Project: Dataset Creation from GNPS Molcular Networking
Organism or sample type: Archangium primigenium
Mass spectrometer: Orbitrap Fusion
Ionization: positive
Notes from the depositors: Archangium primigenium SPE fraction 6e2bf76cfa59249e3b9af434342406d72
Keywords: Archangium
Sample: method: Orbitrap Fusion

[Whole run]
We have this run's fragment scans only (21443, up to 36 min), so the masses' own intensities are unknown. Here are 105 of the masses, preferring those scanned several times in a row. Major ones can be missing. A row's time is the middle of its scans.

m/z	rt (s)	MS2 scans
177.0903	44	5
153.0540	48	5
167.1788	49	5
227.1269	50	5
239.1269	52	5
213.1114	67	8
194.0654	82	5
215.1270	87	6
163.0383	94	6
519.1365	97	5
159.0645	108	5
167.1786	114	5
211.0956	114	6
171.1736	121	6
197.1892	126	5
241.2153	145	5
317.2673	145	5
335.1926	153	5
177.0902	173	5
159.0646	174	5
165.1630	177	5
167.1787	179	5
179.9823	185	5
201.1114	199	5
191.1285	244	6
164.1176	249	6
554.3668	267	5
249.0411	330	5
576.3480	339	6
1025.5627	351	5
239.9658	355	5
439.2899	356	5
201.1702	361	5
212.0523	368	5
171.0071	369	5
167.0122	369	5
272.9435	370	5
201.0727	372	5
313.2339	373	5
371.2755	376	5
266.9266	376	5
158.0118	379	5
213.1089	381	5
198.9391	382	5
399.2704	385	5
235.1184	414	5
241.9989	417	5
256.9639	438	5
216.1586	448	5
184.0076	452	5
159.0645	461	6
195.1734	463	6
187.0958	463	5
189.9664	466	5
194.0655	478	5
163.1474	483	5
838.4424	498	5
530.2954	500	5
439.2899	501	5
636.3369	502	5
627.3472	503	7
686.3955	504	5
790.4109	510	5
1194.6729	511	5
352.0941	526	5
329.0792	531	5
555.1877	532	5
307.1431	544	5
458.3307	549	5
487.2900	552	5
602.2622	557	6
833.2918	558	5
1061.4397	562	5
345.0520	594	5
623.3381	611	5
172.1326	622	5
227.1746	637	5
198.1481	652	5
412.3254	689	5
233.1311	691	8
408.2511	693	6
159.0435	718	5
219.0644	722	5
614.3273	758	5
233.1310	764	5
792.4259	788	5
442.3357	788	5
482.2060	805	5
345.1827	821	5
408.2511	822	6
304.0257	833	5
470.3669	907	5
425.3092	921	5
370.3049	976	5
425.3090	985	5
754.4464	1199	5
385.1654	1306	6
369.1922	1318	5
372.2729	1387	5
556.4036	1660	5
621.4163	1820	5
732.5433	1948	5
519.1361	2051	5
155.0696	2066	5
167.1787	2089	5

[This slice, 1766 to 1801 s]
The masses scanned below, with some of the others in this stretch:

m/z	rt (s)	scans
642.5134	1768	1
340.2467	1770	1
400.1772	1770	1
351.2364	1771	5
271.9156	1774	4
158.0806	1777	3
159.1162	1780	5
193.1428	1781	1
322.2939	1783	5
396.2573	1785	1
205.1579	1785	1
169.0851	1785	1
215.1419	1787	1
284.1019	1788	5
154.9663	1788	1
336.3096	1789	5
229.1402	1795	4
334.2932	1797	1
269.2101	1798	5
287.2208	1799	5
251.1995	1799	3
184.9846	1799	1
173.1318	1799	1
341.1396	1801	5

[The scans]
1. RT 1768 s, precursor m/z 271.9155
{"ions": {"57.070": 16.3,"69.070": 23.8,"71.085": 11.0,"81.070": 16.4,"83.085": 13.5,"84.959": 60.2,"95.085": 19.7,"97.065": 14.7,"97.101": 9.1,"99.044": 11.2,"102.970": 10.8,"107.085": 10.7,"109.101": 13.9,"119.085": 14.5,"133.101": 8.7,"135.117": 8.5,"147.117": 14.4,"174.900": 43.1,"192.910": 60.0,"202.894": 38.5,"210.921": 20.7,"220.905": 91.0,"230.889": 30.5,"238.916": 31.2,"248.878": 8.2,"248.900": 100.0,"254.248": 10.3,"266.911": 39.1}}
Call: Fragments with one fitting formula: 71.085 C5H11+, 69.070 C5H9+, 57.070 C4H9+.

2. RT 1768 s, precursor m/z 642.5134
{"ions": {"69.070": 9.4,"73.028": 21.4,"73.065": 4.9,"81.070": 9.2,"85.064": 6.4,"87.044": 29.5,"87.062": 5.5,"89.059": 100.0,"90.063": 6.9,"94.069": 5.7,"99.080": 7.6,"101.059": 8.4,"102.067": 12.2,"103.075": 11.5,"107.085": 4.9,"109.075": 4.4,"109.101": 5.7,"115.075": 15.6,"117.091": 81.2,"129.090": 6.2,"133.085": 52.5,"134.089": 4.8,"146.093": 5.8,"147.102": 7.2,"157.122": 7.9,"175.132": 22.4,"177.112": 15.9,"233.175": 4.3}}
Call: Ion C33H72NO10+, likely [M+NH4]+ of C33H68O10; structure open. Class: Organooxygen compounds.
Peaks:
- 233.175 C12H25O4+
- 177.112 C8H17O4+
- 175.132 C9H19O3+
- 157.122 C9H17O2+
- 147.102 C7H15O3+
- 133.085 C6H13O3+
- 129.090 C7H13O2+
- 117.091 C6H13O2+
- 115.075 C6H11O2+
- 109.101 C8H13+
- 107.085 C8H11+
- 103.075 C5H11O2+
- 101.059 C5H9O2+
- 99.080 C6H11O+
- 89.059 C4H9O2+
- 87.044 C4H7O2+
- 85.064 C5H9O+
- 81.070 C6H9+
- 73.065 C4H9O+
- 73.028 C3H5O2+
- 69.070 C5H9+

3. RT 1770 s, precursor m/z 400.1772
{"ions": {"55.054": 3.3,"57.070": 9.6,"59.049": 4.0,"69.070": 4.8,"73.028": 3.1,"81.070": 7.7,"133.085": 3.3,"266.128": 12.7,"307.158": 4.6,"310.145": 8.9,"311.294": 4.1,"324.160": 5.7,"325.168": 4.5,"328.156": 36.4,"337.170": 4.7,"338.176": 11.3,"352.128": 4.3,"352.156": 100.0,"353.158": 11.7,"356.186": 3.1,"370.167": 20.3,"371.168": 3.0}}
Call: Neutral losses: CH2O to 370.167. Fragments with one fitting formula: 81.070 C6H9+, 57.070 C4H9+.

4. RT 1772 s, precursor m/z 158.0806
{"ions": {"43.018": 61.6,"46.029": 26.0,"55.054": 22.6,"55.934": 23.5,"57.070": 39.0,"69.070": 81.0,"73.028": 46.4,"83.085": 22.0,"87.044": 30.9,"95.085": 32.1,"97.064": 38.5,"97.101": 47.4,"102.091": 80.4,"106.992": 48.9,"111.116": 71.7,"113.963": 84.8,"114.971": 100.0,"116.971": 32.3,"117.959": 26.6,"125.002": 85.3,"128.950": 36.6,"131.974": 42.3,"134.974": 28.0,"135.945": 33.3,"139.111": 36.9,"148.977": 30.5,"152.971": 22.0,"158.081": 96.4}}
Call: Best ion formula, uncertain: C7H12NO3+. This spectrum alone may not be enough to confirm it.

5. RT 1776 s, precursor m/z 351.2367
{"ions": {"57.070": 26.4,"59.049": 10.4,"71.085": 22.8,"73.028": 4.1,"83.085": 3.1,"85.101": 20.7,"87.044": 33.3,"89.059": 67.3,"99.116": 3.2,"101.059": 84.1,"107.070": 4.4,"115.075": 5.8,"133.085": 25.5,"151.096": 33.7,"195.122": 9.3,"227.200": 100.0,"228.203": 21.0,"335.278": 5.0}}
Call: Ion C17H35O7+, likely [M+H]+ of C17H34O7; structure open.
Peaks:
- 227.200 C14H27O2+
- 195.122 C8H19O5+
- 151.096 C6H15O4+
- 133.085 C6H13O3+
- 115.075 C6H11O2+
- 107.070 C4H11O3+
- 101.059 C5H9O2+
- 89.059 C4H9O2+
- 87.044 C4H7O2+
- 85.101 C6H13+
- 73.028 C3H5O2+
- 71.085 C5H11+
- 59.049 C3H7O+
- 57.070 C4H9+

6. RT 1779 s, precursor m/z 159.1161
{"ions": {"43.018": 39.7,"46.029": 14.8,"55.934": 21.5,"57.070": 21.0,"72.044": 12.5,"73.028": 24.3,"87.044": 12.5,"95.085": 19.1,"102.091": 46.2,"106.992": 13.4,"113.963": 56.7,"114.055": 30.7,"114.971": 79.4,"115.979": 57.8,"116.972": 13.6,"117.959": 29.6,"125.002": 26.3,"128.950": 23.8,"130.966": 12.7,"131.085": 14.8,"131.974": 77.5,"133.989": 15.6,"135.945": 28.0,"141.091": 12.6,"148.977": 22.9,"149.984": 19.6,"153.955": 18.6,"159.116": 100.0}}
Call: Neutral losses: C2H4 to 131.085. Fragments with one fitting formula: 131.085 C10H11+, 95.085 C7H11+, 57.070 C4H9+.

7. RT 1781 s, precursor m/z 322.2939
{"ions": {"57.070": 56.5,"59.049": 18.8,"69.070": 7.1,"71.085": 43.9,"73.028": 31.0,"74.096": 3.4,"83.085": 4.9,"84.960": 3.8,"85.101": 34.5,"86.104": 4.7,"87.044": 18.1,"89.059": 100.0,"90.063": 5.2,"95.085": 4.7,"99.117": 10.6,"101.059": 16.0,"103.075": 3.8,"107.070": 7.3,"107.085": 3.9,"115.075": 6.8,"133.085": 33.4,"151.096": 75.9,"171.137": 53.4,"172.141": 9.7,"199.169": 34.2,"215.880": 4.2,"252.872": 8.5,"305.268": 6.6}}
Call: [M+NH4]+ of C17H36O4; a weak lead is 2-[2-(2-undecoxyethoxy)ethoxy]ethanol, CCCCCCCCCCCOCCOCCOCCO or something close to it. Class: Organooxygen compounds.
Peaks:
- 305.268 C17H37O4+ loss of NH3
- 171.137 C10H19O2+
- 151.096 C6H15O4+
- 115.075 C6H11O2+
- 107.070 C4H11O3+
- 101.059 C5H9O2+
- 99.117 C7H15+
- 95.085 C7H11+
- 87.044 C4H7O2+
- 85.101 C6H13+
- 83.085 C6H11+
- 73.028 C3H5O2+
- 71.085 C5H11+
- 69.070 C5H9+
- 59.049 C3H7O+
- 57.070 C4H9+

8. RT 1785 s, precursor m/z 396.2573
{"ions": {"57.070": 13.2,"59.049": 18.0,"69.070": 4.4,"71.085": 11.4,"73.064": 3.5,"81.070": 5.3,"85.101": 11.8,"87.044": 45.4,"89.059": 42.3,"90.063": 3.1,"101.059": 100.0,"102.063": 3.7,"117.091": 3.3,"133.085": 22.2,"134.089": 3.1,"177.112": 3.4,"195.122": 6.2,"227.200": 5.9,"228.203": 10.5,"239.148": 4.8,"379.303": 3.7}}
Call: Formula candidates: C18H38NO8+, score 0.63. If right, neutral C18H34O8, [M+NH4]+. If C18H38NO8+: assigned ions: 239.148 C10H23O6+, 227.200 C14H27O2+, 195.122 C8H19O5+, 133.085 C6H13O3+, 101.059 C5H9O2+, 89.059 C4H9O2+, 87.044 C4H7O2+, 85.101 C6H13+, 81.070 C6H9+, 71.085 C5H11+, 69.070 C5H9+, 59.049 C3H7O+, 57.070 C4H9+.

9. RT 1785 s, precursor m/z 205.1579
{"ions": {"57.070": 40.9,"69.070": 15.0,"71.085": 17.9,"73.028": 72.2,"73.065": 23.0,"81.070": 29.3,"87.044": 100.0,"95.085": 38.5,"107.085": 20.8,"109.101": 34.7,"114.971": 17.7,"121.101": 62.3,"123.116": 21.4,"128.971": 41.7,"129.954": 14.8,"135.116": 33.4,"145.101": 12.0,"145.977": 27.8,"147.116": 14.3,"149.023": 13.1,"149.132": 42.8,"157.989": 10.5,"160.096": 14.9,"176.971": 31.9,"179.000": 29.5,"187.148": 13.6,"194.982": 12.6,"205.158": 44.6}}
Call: Ion formula C14H21O+; adduct and structure open.
Peaks:
- 205.158 C14H21O+ (precursor)
- 187.148 C14H19+ loss of H2O
- 149.132 C11H17+ loss of C3H4O
- 147.116 C11H15+ loss of C3H6O
- 145.101 C11H13+ loss of C3H8O
- 135.116 C10H15+ loss of C4H6O
- 123.116 C9H15+ loss of C5H6O
- 121.101 C9H13+ loss of C5H8O
- 109.101 C8H13+ loss of C6H8O
- 107.085 C8H11+ loss of C6H10O
- 95.085 C7H11+
- 81.070 C6H9+
- 73.065 C4H9O+
- 71.085 C5H11+
- 69.070 C5H9+
- 57.070 C4H9+

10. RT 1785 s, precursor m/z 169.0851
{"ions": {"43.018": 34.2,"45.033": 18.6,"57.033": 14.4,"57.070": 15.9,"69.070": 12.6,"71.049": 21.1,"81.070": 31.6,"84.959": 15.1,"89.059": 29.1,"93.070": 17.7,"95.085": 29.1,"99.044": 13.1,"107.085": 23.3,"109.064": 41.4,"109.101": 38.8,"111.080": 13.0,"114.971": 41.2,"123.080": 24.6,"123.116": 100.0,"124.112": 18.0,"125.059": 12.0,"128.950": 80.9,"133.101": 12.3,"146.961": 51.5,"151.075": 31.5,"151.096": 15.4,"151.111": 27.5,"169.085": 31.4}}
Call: Ion C9H13O3+, likely [M+H]+ of C9H12O3; structure open.
Peaks:
- 169.085 C9H13O3+ (precursor)
- 151.075 C9H11O2+ loss of H2O
- 125.059 C7H9O2+ loss of C2H4O
- 123.080 C8H11O+ loss of CH2O2
- 111.080 C7H11O+ loss of C2H2O2
- 109.064 C7H9O+ loss of C2H4O2
- 107.085 C8H11+ loss of CH2O3
- 99.044 C5H7O2+ loss of C4H6O
- 95.085 C7H11+ loss of C2H2O3
- 93.070 C7H9+ loss of C2H4O3
- 89.059 C4H9O2+ loss of C5H4O
- 81.070 C6H9+ loss of C3H4O3
- 71.049 C4H7O+ loss of C5H6O2
- 69.070 C5H9+
- 57.070 C4H9+
- 57.033 C3H5O+
- 45.033 C2H5O+
- 43.018 C2H3O+

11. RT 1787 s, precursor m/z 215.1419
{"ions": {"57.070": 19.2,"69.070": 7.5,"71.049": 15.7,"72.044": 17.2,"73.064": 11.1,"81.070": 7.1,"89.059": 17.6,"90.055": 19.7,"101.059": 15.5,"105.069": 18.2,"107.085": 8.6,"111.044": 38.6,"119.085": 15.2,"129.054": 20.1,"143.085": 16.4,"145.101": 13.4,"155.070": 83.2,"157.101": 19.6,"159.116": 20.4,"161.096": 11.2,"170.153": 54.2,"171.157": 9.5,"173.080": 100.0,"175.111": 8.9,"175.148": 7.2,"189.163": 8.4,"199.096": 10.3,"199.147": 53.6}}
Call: Best ion formula, uncertain: C15H19O+. Another ion of the same compound would help confirm this. Some main peaks are unassigned, so the spectrum may be mixed.

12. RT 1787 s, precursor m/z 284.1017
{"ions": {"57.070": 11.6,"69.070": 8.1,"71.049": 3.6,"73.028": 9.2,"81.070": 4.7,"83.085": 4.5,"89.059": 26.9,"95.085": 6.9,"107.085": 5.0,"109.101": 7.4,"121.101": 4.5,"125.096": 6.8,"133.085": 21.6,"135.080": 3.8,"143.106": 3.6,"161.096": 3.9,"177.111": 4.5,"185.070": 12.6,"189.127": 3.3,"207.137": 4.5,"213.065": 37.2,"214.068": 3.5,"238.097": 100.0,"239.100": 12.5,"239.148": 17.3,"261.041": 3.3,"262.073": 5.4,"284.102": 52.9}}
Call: [M+H]+ of C15H13N3O3; a weak lead is 2-(9H-pyrido[3,4-b]indole-3-carbonylamino)propanoic acid, CC(NC(=O)c1cc2c(cn1)[nH]c1ccccc12)C(=O)O or something close to it.
Chance of each structure for C15H13N3O3 [M+H]+:
- 2-(9H-pyrido[3,4-b]indole-3-carbonylamino)propanoic acid, CC(NC(=O)c1cc2c(cn1)[nH]c1ccccc12)C(=O)O 0.11
- none of these 0.89
Peaks:
- 284.102 C15H14N3O3+ (precursor)
- 238.097 C14H12N3O+ loss of CH2O2
- 213.065 C12H9N2O2+ loss of C3H5NO
- 185.070 C11H9N2O+ loss of C4H5NO2
- 81.070 C6H9+
- 73.028 C3H5O2+
- 69.070 C5H9+

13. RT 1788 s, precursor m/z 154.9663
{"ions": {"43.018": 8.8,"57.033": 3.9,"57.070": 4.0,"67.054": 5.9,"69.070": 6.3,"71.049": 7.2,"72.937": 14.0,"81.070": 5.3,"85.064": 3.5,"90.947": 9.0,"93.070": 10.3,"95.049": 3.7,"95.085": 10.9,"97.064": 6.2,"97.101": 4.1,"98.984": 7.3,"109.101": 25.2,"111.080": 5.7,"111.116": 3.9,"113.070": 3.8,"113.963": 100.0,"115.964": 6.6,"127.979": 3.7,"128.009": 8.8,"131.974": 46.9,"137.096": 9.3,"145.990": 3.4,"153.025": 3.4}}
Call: Probably not a sample metabolite as such: iron adduct ion, FeC4H5NO2+.

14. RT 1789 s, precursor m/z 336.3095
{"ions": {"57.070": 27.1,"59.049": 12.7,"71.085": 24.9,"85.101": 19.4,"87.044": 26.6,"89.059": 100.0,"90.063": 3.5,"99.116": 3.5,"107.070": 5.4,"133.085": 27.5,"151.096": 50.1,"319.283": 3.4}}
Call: [M+NH4]+ of C18H38O4: Triethylene Glycol Monododecyl Ether, CCCCCCCCCCCCOCCOCCOCCO, or an isomer much like it. Class: Organooxygen compounds.
Chance of each structure for C18H38O4 [M+NH4]+:
- Triethylene Glycol Monododecyl Ether, CCCCCCCCCCCCOCCOCCOCCO 0.34
- 2-[2-[2-(10-methylundecoxy)ethoxy]ethoxy]ethanol, CC(C)CCCCCCCCCOCCOCCOCCO 0.06
- 2-[2-[2-(3-methylundecoxy)ethoxy]ethoxy]ethanol, CCCCCCCCC(C)CCOCCOCCOCCO 0.05
- 2-[2-[2-(9-methylundecoxy)ethoxy]ethoxy]ethanol, CCC(C)CCCCCCCCOCCOCCOCCO 0.04
- 2-[2-[2-(5-methylundecoxy)ethoxy]ethoxy]ethanol, CCCCCCC(C)CCCCOCCOCCOCCO 0.03
- none of these 0.48
Peaks:
- 151.096 C6H15O4+
- 107.070 C4H11O3+
- 87.044 C4H7O2+
- 85.101 C6H13+
- 71.085 C5H11+
- 59.049 C3H7O+
- 57.070 C4H9+

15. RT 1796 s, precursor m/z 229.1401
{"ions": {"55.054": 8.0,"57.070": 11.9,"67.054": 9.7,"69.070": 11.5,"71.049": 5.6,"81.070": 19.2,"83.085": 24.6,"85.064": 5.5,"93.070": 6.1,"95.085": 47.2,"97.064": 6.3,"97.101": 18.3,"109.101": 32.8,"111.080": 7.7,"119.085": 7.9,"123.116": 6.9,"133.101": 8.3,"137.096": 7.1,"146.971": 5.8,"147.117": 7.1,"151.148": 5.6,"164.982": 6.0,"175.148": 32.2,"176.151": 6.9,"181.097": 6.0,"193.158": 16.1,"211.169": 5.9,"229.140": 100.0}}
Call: Best ion formula, uncertain: C10H22NaO4+. Another ion of the same compound would help confirm this.
Peaks:
- 229.140 C10H22NaO4+ (precursor)
- 137.096 C9H13O+
- 133.101 C10H13+
- 123.116 C9H15+
- 119.085 C9H11+
- 111.080 C7H11O+
- 109.101 C8H13+
- 97.101 C7H13+
- 97.064 C6H9O+
- 95.085 C7H11+
- 93.070 C7H9+
- 85.064 C5H9O+
- 83.085 C6H11+
- 81.070 C6H9+
- 71.049 C4H7O+
- 69.070 C5H9+
- 67.054 C5H7+
- 57.070 C4H9+
- 55.054 C4H7+

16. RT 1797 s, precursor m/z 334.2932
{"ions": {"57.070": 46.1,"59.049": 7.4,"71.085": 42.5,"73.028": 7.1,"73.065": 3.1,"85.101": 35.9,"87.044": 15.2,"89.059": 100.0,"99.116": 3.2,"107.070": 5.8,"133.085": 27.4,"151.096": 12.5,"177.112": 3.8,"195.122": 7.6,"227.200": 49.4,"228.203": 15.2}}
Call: Best ion formula, uncertain: C18H40NO4+.
Chance of each structure for C18H36O4 [M+NH4]+:
- 2-[2-(2-dodec-1-enoxyethoxy)ethoxy]ethanol, CCCCCCCCCCC=COCCOCCOCCO 0.25
- none of these 0.75
Peaks:
- 151.096 C6H15O4+
- 107.070 C4H11O3+
- 87.044 C4H7O2+
- 85.101 C6H13+
- 73.028 C3H5O2+
- 71.085 C5H11+
- 59.049 C3H7O+
- 57.070 C4H9+

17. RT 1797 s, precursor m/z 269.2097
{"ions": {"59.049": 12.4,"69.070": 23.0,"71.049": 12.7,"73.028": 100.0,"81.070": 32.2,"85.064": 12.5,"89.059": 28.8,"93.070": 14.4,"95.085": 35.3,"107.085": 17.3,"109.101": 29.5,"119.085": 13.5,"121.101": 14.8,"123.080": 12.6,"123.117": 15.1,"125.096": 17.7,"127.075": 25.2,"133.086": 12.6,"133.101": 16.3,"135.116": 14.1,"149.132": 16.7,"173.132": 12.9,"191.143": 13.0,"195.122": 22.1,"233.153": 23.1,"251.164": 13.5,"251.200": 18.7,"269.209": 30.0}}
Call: Ion C16H29O3+, likely [M+H]+ of C16H28O3; structure open.
Peaks:
- 269.209 C16H29O3+ (precursor)
- 251.200 C16H27O2+ loss of H2O
- 191.143 C13H19O+
- 173.132 C13H17+
- 149.132 C11H17+
- 135.116 C10H15+
- 133.101 C10H13+
- 127.075 C7H11O2+
- 125.096 C8H13O+
- 123.117 C9H15+
- 123.080 C8H11O+
- 121.101 C9H13+
- 119.085 C9H11+
- 109.101 C8H13+
- 107.085 C8H11+
- 95.085 C7H11+
- 93.070 C7H9+
- 85.064 C5H9O+
- 81.070 C6H9+
- 73.028 C3H5O2+
- 71.049 C4H7O+
- 69.070 C5H9+
- 59.049 C3H7O+

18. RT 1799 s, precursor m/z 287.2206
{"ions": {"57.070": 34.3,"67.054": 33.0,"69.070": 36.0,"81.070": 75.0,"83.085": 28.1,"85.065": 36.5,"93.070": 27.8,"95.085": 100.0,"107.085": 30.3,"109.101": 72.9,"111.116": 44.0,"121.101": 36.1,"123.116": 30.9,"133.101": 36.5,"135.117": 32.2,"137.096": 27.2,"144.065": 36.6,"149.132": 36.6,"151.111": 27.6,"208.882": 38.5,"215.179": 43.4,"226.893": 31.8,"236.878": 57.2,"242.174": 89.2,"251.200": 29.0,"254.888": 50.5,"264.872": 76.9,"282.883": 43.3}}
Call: Ion C16H31O4+, likely [M+H]+ of C16H30O4; structure open.
Peaks:
- 251.200 C16H27O2+ loss of 2 H2O
- 215.179 C16H23+
- 151.111 C10H15O+
- 149.132 C11H17+
- 137.096 C9H13O+
- 135.117 C10H15+
- 133.101 C10H13+
- 123.116 C9H15+
- 121.101 C9H13+
- 111.116 C8H15+
- 109.101 C8H13+
- 107.085 C8H11+
- 95.085 C7H11+
- 93.070 C7H9+
- 85.065 C5H9O+
- 83.085 C6H11+
- 81.070 C6H9+
- 69.070 C5H9+
- 67.054 C5H7+
- 57.070 C4H9+

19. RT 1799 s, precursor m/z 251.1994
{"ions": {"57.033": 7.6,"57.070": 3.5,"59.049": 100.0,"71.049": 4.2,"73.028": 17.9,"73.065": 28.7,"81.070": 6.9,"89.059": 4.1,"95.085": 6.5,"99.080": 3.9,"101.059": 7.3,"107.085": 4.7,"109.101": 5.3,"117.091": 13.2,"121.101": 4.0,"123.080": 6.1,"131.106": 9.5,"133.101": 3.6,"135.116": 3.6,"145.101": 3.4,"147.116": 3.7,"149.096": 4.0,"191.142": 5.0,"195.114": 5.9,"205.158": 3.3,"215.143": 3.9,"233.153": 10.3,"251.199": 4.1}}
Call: Comes out with scan 17, and the two masses fit one molecule, C16H28O3, as [M+H]+ there and [M+H-H2O]+ here. The ion is then C16H27O2+.
Peaks:
- 251.199 C16H27O2+ (precursor)
- 191.142 C13H19O+ loss of C3H8O
- 149.096 C10H13O+
- 131.106 C7H15O2+
- 123.080 C8H11O+
- 121.101 C9H13+
- 117.091 C6H13O2+
- 109.101 C8H13+
- 107.085 C8H11+
- 101.059 C5H9O2+
- 95.085 C7H11+
- 81.070 C6H9+
- 73.065 C4H9O+
- 73.028 C3H5O2+
- 71.049 C4H7O+
- 59.049 C3H7O+
- 57.033 C3H5O+

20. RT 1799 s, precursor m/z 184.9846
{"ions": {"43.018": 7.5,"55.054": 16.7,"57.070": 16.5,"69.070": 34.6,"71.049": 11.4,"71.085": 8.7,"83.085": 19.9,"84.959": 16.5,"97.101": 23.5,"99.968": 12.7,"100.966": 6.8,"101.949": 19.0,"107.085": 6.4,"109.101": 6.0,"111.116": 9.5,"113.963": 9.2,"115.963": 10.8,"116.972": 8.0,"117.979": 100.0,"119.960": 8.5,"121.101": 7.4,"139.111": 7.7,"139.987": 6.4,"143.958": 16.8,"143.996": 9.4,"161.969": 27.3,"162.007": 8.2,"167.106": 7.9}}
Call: Fragments with one fitting formula: 43.018 C2H3O+.

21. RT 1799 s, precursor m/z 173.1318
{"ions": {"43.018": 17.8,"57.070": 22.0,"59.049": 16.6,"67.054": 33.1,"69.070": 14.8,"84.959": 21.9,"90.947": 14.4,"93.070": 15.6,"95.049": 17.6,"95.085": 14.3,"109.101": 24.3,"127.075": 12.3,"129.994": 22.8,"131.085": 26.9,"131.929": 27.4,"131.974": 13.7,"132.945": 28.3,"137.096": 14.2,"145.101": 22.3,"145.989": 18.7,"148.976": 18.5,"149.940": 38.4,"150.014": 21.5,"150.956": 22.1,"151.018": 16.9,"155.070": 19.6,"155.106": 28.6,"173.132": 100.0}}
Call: Best ion formula, uncertain: C13H17+. Another ion of the same compound would help confirm this.

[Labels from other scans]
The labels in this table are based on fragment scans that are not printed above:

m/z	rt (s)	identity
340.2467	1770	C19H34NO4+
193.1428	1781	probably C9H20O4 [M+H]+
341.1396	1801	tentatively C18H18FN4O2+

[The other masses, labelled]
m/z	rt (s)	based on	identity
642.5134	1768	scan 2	probably C33H68O10 [M+NH4]+
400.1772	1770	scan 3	unknown
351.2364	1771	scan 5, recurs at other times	probably C17H34O7 [M+H]+ (perhaps background, or a peak's tail)
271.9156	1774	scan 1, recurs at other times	unknown (perhaps background, or a peak's tail)
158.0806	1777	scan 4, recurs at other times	tentatively C7H12NO3+ (perhaps background, or a peak's tail)
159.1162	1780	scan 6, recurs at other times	unknown (perhaps background, or a peak's tail)
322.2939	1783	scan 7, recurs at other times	tentatively 2-[2-(2-undecoxyethoxy)ethoxy]ethanol or an isomer, C17H36O4 [M+NH4]+, usually a lab contaminant (perhaps background, or a peak's tail)
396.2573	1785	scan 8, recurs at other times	unknown (perhaps background, or a peak's tail)
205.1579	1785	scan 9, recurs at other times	C14H21O+ (perhaps background, or a peak's tail)
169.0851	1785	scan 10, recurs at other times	probably C9H12O3 [M+H]+ (perhaps background, or a peak's tail)
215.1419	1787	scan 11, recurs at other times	tentatively C15H19O+ (the spectrum may be mixed) (perhaps background, or a peak's tail)
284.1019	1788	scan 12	tentatively 2-(9H-pyrido[3,4-b]indole-3-carbonylamino)propanoic acid or an isomer, C15H13N3O3 [M+H]+
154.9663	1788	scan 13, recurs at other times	probably an iron adduct ion (perhaps background, or a peak's tail)
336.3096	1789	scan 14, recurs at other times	Triethylene Glycol Monododecyl Ether or an isomer, C18H38O4 [M+NH4]+, usually a lab contaminant (perhaps background, or a peak's tail)
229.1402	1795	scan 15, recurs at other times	tentatively C10H22NaO4+ (perhaps background, or a peak's tail)
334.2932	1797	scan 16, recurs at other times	tentatively C18H40NO4+ (perhaps background, or a peak's tail)
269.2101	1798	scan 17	probably C16H28O3 [M+H]+
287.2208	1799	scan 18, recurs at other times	probably C16H30O4 [M+H]+ (perhaps background, or a peak's tail)
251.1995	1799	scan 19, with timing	probably [M+H-H2O]+ of the molecule that gives 269.2101 (C16H28O3)
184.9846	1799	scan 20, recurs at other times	unknown (perhaps background, or a peak's tail)
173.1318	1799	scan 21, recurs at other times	tentatively C13H17+ (perhaps background, or a peak's tail)

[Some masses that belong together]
- At 1798 s, 2 masses probably come from one molecule, C16H28O3: 269.2101 [M+H]+ and 251.1995 [M+H-H2O]+.